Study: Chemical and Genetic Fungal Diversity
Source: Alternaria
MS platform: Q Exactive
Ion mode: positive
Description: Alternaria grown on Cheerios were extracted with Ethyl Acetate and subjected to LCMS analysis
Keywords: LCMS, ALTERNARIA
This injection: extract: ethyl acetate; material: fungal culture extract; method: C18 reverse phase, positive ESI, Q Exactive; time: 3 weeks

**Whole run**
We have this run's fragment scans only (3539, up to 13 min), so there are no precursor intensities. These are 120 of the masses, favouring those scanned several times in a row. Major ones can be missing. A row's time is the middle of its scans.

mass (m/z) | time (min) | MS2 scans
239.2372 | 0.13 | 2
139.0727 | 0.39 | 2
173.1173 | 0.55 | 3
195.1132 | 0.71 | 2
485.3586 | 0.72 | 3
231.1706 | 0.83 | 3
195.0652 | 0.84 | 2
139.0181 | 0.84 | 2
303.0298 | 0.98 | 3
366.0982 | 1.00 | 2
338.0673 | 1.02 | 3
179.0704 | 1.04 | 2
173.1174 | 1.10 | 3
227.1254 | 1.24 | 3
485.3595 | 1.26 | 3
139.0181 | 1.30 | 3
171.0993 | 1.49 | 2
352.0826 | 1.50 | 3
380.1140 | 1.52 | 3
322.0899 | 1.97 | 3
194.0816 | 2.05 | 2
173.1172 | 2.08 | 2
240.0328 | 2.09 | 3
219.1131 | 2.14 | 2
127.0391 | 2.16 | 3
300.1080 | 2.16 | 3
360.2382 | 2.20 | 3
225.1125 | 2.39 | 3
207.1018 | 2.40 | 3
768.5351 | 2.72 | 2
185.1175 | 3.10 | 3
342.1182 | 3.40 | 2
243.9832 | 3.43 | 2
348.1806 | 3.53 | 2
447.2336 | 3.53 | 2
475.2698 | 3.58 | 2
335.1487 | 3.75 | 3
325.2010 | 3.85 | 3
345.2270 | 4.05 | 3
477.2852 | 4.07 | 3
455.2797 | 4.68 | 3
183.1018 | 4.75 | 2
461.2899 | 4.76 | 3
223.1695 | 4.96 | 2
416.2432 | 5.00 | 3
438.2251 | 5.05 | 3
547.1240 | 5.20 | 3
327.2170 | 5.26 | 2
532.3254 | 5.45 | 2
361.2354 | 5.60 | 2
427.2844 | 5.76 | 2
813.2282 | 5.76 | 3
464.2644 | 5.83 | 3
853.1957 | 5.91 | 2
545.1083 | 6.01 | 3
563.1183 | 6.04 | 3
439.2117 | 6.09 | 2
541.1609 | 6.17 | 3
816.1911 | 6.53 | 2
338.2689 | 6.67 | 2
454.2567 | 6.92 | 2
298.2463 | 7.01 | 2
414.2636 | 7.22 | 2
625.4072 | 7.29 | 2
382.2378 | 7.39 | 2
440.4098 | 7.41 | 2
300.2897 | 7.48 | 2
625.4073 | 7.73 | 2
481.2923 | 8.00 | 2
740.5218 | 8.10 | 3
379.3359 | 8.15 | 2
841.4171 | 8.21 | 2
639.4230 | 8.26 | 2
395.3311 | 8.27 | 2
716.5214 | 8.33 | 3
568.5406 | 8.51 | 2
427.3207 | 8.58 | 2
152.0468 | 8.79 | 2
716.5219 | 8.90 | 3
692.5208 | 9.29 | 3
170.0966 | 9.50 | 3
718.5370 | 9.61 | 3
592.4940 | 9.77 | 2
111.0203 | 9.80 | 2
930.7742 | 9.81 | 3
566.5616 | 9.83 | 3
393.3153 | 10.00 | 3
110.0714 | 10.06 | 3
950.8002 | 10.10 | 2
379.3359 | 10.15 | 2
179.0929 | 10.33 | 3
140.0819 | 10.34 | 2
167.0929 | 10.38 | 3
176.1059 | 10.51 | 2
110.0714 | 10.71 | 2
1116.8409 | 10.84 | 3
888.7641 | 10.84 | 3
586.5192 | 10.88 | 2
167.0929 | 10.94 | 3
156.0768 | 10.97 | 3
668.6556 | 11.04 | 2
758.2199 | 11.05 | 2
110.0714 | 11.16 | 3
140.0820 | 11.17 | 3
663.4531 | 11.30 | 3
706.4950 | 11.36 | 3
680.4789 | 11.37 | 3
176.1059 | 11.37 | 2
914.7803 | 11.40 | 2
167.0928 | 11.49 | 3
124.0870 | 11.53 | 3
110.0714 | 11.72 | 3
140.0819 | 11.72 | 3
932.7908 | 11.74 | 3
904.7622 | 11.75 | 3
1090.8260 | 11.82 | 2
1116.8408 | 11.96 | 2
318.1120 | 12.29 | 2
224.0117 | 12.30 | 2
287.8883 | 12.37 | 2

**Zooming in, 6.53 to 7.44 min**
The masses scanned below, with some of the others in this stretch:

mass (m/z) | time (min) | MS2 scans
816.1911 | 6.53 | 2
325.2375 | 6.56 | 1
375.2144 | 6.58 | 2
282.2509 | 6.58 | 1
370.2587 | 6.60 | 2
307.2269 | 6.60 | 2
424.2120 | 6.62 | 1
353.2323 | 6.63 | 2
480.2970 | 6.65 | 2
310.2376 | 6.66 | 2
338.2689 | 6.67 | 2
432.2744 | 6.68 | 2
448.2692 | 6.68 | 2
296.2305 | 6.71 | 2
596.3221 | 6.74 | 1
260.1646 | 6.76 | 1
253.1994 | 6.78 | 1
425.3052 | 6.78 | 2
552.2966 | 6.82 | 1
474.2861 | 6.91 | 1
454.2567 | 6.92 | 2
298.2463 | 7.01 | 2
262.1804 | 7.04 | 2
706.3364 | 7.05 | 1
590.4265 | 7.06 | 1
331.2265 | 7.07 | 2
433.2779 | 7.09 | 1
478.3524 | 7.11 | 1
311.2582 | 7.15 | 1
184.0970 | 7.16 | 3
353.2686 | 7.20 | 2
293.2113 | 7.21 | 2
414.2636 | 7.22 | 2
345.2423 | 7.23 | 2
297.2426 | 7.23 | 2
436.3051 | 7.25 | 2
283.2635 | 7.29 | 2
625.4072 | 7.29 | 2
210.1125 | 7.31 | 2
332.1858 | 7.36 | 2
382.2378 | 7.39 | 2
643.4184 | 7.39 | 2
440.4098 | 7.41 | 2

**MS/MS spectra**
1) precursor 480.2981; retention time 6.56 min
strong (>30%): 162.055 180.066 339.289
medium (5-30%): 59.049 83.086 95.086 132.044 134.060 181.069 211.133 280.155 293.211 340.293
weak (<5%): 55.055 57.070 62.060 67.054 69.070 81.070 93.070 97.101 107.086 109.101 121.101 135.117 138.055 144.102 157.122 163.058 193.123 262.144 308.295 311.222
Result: Ion C26H42NO7+, likely [M+H]+ of C26H41NO7; structure open. (p = 0.80).
Fragment ions: 59.049: C3H7O+ | 62.060: C2H8NO+ | 69.070: C5H9+ | 81.070: C6H9+ | 83.086: C6H11+ | 95.086: C7H11+ | 132.044: C8H6NO+ | 134.060: C8H8NO+ | 162.055: C9H8NO2+ | 180.066: C9H10NO3+ | 211.133: C12H19O3+ | 280.155: C15H22NO4+ | 293.211: C18H29O3+ | 308.295: C20H38NO+ | 339.289: C21H39O3+

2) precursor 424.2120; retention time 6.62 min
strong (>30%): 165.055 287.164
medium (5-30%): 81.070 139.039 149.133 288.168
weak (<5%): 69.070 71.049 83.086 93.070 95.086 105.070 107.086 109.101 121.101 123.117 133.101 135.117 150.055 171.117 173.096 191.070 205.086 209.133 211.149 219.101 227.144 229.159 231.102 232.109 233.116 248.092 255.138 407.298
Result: Ion formula probably C25H30NO5+. (p = 0.87).
Fragment ions: 69.070: C5H9+ | 81.070: C6H9+ | 133.101: C10H13+ | 139.039: C7H7O3+ | 149.133: C11H17+ | 150.055: C8H8NO2+ | 165.055: C9H9O3+ | 231.102: C14H15O3+ | 248.092: C13H14NO4+ | 287.164: C18H23O3+

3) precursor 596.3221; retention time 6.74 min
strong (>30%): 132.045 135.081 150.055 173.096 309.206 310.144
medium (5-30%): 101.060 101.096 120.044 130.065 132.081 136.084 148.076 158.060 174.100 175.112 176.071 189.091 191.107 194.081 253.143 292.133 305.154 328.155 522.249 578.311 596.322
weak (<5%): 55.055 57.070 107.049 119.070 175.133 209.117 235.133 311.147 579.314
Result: Ion formula C34H46NO8+; adduct and structure open. (p = 0.99). Class: Benzene and substituted derivatives.
Fragment ions: 57.070: C4H9+ | 101.060: C5H9O2+ | 101.096: C6H13O+ | 120.044: C7H6NO+ | 130.065: C9H8N+ | 132.045: C8H6NO+ | 132.081: C9H10N+ | 135.081: C9H11O+ | 148.076: C9H10NO+ | 150.055: C8H8NO2+ | 158.060: C10H8NO+ | 173.096: C12H13O+ | 175.112: C12H15O+ | 176.071: C10H10NO2+ | 189.091: C12H13O2+ | 191.107: C12H15O2+ | 194.081: C10H12NO3+ | 235.133: C14H19O3+ | 253.143: C14H21O4+ | 292.133: C19H18NO2+ | 305.154: C21H21O2+ | 309.206: C18H29O4+ | 310.144: C19H20NO3+ | 328.155: C19H22NO4+ | 522.249: C30H36NO7+ | 578.311: C34H44NO7+ | 596.322: precursor

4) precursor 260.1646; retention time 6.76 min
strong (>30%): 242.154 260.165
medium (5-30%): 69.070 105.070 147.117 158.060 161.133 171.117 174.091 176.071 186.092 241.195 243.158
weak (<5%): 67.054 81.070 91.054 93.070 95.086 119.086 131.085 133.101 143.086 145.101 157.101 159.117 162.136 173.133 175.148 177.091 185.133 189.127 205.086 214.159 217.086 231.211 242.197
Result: Ion formula C16H22NO2+; adduct and structure open. (p = 1.00).
Fragment ions: 69.070: C5H9+ | 81.070: C6H9+ | 91.054: C7H7+ | 93.070: C7H9+ | 95.086: C7H11+ | 105.070: C8H9+ | 119.086: C9H11+ | 133.101: C10H13+ | 147.117: C11H15+ | 157.101: C12H13+ | 158.060: C10H8NO+ | 161.133: C12H17+ | 171.117: C13H15+ | 173.133: C13H17+ | 174.091: C11H12NO+ | 175.148: C13H19+ | 176.071: C10H10NO2+ | 185.133: C14H17+ | 186.092: C12H12NO+ | 189.127: C13H17O+ | 214.159: C15H20N+ | 242.154: C16H20NO+ | 260.165: precursor

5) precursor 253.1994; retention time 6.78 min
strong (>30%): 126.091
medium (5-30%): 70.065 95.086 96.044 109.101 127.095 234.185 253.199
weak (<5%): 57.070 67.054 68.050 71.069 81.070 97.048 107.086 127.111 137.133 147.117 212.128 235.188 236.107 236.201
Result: Ion formula C15H26NO2+; adduct and structure open. What was isolated is the M+1 isotope of that ion. (p = 0.98)

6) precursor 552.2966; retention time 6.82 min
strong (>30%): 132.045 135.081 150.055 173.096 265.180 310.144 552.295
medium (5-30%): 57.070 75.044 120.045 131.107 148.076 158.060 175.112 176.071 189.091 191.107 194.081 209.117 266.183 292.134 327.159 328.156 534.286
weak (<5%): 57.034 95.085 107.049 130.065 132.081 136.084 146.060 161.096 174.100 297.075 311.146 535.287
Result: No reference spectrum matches. Formula candidates: C32H42NO7+ 0.71; C27H47NNaO7S+ 0.25. Under C32H42NO7+: assigned product ions: 534.286 C32H40NO6+, 327.159 C20H23O4+, 310.144 C19H20NO3+, 292.134 C19H18NO2+, 265.180 C16H25O3+, 209.117 C12H17O3+, 194.081 C10H12NO3+, 191.107 C12H15O2+, 189.091 C12H13O2+, 176.071 C10H10NO2+, 175.112 C12H15O+, 173.096 C12H13O+, 158.060 C10H8NO+, 150.055 C8H8NO2+, 148.076 C9H10NO+, 135.081 C9H11O+, 132.081 C9H10N+, 132.045 C8H6NO+, 131.107 C7H15O2+, 120.045 C7H6NO+, 107.049 C7H7O+, 75.044 C3H7O2+, 57.070 C4H9+. Mass differences fit H2O to 534.286.

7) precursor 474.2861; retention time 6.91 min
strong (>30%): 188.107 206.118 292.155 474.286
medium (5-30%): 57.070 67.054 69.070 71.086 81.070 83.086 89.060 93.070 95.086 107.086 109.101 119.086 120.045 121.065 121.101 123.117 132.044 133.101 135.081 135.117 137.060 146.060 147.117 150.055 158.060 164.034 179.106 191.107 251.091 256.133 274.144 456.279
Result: Ion formula probably C27H40NO6+. This ion alone may not settle the call. (p = 0.83).
Fragment ions: 57.070: C4H9+ | 67.054: C5H7+ | 69.070: C5H9+ | 71.086: C5H11+ | 81.070: C6H9+ | 83.086: C6H11+ | 93.070: C7H9+ | 95.086: C7H11+ | 107.086: C8H11+ | 109.101: C8H13+ | 119.086: C9H11+ | 120.045: C7H6NO+ | 121.065: C8H9O+ | 123.117: C9H15+ | 132.044: C8H6NO+ | 133.101: C10H13+ | 135.081: C9H11O+ | 135.117: C10H15+ | 137.060: C8H9O2+ | 146.060: C9H8NO+ | 147.117: C11H15+ | 150.055: C8H8NO2+ | 158.060: C10H8NO+ | 164.034: C8H6NO3+ | 179.106: C11H15O2+ | 188.107: C12H14NO+ | 191.107: C12H15O2+ | 206.118: C12H16NO2+ | 251.091: C13H15O5+ | 256.133: C16H18NO2+ | 274.144: C16H20NO3+ | 292.155: C16H22NO4+ | 474.286: precursor

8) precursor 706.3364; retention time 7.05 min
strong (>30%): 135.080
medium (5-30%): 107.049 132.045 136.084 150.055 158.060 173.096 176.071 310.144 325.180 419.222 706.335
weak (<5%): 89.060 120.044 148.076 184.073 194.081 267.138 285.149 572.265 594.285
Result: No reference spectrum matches. Formula candidates: C43H48NO8+ 0.08. Fragments with one fitting formula: 135.080 C9H11O+, 107.049 C7H7O+.

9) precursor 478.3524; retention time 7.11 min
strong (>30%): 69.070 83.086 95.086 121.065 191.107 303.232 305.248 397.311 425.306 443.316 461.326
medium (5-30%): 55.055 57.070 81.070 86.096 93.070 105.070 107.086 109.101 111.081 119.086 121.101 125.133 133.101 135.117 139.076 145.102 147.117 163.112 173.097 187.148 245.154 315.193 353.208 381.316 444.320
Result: Ion formula C28H48NO5+; adduct and structure open. (p = 1.00).
Fragment ions: 55.055: C4H7+ | 57.070: C4H9+ | 69.070: C5H9+ | 81.070: C6H9+ | 83.086: C6H11+ | 93.070: C7H9+ | 95.086: C7H11+ | 105.070: C8H9+ | 107.086: C8H11+ | 109.101: C8H13+ | 111.081: C7H11O+ | 119.086: C9H11+ | 121.065: C8H9O+ | 125.133: C9H17+ | 133.101: C10H13+ | 135.117: C10H15+ | 139.076: C8H11O2+ | 145.102: C11H13+ | 147.117: C11H15+ | 163.112: C11H15O+ | 173.097: C12H13O+ | 187.148: C14H19+ | 191.107: C12H15O2+ | 245.154: C16H21O2+ | 303.232: C20H31O2+ | 305.248: C20H33O2+ | 381.316: C27H41O+ | 397.311: C27H41O2+ | 425.306: C28H41O3+ | 443.316: C28H43O4+ | 461.326: C28H45O5+

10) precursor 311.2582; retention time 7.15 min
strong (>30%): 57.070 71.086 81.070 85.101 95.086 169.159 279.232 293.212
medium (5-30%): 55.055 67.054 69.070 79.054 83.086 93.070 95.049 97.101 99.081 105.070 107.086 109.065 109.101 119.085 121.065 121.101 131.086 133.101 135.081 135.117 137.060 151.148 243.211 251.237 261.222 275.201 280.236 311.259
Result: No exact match. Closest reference: 8-hydroxy-8-(3-octyloxiran-2-yl)octanoic acid, CCCCCCCCC1OC1C(O)CCCCCCC(=O)O ([M+H-H2O]+ 297.2424), shifted by +14.0157 (+CH2). That gives C19H35O3+. The scaffold is a hypothesis.
Fragment ions: 55.055: C4H7+ | 57.070: C4H9+ | 67.054: C5H7+ | 69.070: C5H9+ | 71.086: C5H11+ | 79.054: C6H7+ | 81.070: C6H9+ | 83.086: C6H11+ | 85.101: C6H13+ | 93.070: C7H9+ | 95.086: C7H11+ | 97.101: C7H13+ | 99.081: C6H11O+ | 105.070: C8H9+ | 107.086: C8H11+ | 109.065: C7H9O+ | 109.101: C8H13+ | 119.085: C9H11+ | 131.086: C10H11+ | 133.101: C10H13+ | 135.117: C10H15+ | 151.148: C11H19+ | 169.159: C11H21O+ | 243.211: C18H27+ | 251.237: C17H31O+ | 261.222: C18H29O+ | 279.232: C18H31O2+ | 311.259: precursor

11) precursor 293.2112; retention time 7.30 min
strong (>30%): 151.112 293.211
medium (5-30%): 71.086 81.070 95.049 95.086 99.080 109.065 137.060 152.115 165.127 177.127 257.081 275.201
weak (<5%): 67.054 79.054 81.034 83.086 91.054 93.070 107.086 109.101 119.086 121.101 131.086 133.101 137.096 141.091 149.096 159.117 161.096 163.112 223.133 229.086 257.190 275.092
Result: Ion formula C18H29O3+; adduct and structure open. (p = 1.00).
Fragment ions: 67.054: C5H7+ | 71.086: C5H11+ | 81.034: C5H5O+ | 81.070: C6H9+ | 93.070: C7H9+ | 95.049: C6H7O+ | 95.086: C7H11+ | 99.080: C6H11O+ | 109.065: C7H9O+ | 137.060: C8H9O2+ | 151.112: C10H15O+ | 159.117: C12H15+ | 165.127: C11H17O+ | 177.127: C12H17O+ | 275.201: C18H27O2+ | 293.211: precursor

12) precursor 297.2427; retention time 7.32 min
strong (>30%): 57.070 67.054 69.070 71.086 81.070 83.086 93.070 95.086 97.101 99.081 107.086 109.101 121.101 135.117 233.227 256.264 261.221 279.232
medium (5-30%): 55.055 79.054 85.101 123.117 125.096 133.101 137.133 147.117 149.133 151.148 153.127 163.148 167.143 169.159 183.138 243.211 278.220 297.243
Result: Ion formula C18H33O3+; adduct and structure open. (p = 1.00).
Fragment ions: 55.055: C4H7+ | 57.070: C4H9+ | 67.054: C5H7+ | 69.070: C5H9+ | 71.086: C5H11+ | 79.054: C6H7+ | 81.070: C6H9+ | 83.086: C6H11+ | 85.101: C6H13+ | 93.070: C7H9+ | 95.086: C7H11+ | 97.101: C7H13+ | 99.081: C6H11O+ | 107.086: C8H11+ | 109.101: C8H13+ | 123.117: C9H15+ | 125.096: C8H13O+ | 133.101: C10H13+ | 135.117: C10H15+ | 137.133: C10H17+ | 147.117: C11H15+ | 149.133: C11H17+ | 151.148: C11H19+ | 153.127: C10H17O+ | 163.148: C12H19+ | 167.143: C11H19O+ | 169.159: C11H21O+ | 183.138: C11H19O2+ | 233.227: C17H29+ | 243.211: C18H27+ | 261.221: C18H29O+ | 279.232: C18H31O2+ | 297.243: precursor

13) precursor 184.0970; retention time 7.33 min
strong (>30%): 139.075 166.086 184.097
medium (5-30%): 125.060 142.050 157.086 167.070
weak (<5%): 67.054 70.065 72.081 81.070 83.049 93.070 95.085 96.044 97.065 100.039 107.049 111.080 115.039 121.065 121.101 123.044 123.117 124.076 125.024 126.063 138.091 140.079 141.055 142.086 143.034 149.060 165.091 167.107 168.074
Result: Ion C9H14NO3+, likely [M+H]+ of C9H13NO3; structure open. (p = 0.91).
Possible structures for C9H13NO3 [M+H]+ (probability): 0.15 3-Aipta, CC(=O)C1=C(O)C(C(C)C)NC1=O | 0.85 something else
Fragment ions: 70.065: C4H8N+ | 72.081: C4H10N+ | 81.070: C6H9+ | 83.049: C5H7O+ | 93.070: C7H9+ | 96.044: C5H6NO+ | 97.065: C6H9O+ | 111.080: C7H11O+ | 115.039: C5H7O3+ | 121.065: C8H9O+ | 124.076: C7H10NO+ | 125.024: C6H5O3+ | 125.060: C7H9O2+ | 138.091: C8H12NO+ | 139.075: C8H11O2+ | 141.055: C7H9O3+ | 142.050: C6H8NO3+ | 142.086: C7H12NO2+ | 157.086: C8H13O3+ | 166.086: C9H12NO2+ | 167.070: C9H11O3+ | 184.097: precursor

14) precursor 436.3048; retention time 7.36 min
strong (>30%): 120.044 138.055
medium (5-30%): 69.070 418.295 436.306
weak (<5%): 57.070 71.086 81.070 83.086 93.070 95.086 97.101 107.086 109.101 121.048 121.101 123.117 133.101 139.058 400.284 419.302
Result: Ion formula C25H42NO5+; adduct and structure open. (p = 0.97).
Fragment ions: 69.070: C5H9+ | 81.070: C6H9+ | 83.086: C6H11+ | 95.086: C7H11+ | 120.044: C7H6NO+ | 138.055: C7H8NO2+ | 400.284: C25H38NO3+ | 418.295: C25H40NO4+ | 436.306: precursor

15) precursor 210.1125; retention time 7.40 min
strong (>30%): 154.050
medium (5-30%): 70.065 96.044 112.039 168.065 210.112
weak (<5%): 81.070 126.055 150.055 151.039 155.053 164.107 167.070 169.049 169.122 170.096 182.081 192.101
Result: Ion formula C11H16NO3+; adduct and structure open. (p = 1.00).
Fragment ions: 70.065: C4H8N+ | 96.044: C5H6NO+ | 112.039: C5H6NO2+ | 150.055: C8H8NO2+ | 154.050: C7H8NO3+ | 168.065: C8H10NO3+ | 210.112: precursor

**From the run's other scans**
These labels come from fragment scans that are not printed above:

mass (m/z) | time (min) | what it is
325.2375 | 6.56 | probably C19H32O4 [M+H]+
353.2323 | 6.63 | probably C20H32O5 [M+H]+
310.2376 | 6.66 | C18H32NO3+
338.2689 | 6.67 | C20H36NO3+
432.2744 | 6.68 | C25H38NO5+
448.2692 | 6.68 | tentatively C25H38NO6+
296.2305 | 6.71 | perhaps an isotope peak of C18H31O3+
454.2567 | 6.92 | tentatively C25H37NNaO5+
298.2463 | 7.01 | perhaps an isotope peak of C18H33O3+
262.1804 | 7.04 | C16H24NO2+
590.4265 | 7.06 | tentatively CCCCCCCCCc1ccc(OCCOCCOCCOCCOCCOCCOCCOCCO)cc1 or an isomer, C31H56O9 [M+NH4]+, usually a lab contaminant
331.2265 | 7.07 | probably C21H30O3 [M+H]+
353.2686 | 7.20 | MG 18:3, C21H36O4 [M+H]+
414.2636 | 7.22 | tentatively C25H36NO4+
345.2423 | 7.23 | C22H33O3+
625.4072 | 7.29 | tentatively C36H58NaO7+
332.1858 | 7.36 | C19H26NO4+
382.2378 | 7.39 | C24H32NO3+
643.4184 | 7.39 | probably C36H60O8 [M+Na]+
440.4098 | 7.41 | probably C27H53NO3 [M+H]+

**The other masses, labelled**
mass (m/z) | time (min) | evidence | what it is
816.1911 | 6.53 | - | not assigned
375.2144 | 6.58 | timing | probably [M+Na]+ of the molecule that gives 353.2323 (C20H32O5)
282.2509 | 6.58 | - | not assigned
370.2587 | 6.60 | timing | probably [M+NH4]+ of the molecule that gives 353.2323 (C20H32O5)
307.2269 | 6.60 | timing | probably [M+H-H2O]+ of the molecule that gives 325.2375 (C19H32O4)
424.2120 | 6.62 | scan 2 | tentatively C25H30NO5+
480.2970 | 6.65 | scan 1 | probably C26H41NO7 [M+H]+
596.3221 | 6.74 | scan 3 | C34H46NO8+
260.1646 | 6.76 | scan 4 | C16H22NO2+
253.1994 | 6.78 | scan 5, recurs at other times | perhaps an isotope peak of C15H26NO2+ (perhaps background, or a peak's tail)
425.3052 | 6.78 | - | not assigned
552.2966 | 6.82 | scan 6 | not assigned
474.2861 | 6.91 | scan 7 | tentatively C27H40NO6+
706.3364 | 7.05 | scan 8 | not assigned
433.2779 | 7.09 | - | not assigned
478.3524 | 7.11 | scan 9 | C28H48NO5+
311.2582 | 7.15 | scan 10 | C19H35O3+
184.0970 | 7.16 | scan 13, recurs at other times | probably C9H13NO3 [M+H]+ (perhaps background, or a peak's tail)
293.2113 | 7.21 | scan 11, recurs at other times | C18H29O3+ (perhaps background, or a peak's tail)
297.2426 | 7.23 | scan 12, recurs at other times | C18H33O3+ (perhaps background, or a peak's tail)
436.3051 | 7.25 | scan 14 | C25H42NO5+
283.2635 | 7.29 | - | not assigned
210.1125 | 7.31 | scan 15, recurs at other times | C11H16NO3+ (perhaps background, or a peak's tail)

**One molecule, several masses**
- At 6.56 min, 2 masses probably come from one molecule, C19H32O4: 325.2375 [M+H]+ and 307.2269 [M+H-H2O]+.
- At 6.63 min, 3 masses probably come from one molecule, C20H32O5: 353.2323 [M+H]+, 375.2144 [M+Na]+ and 370.2587 [M+NH4]+.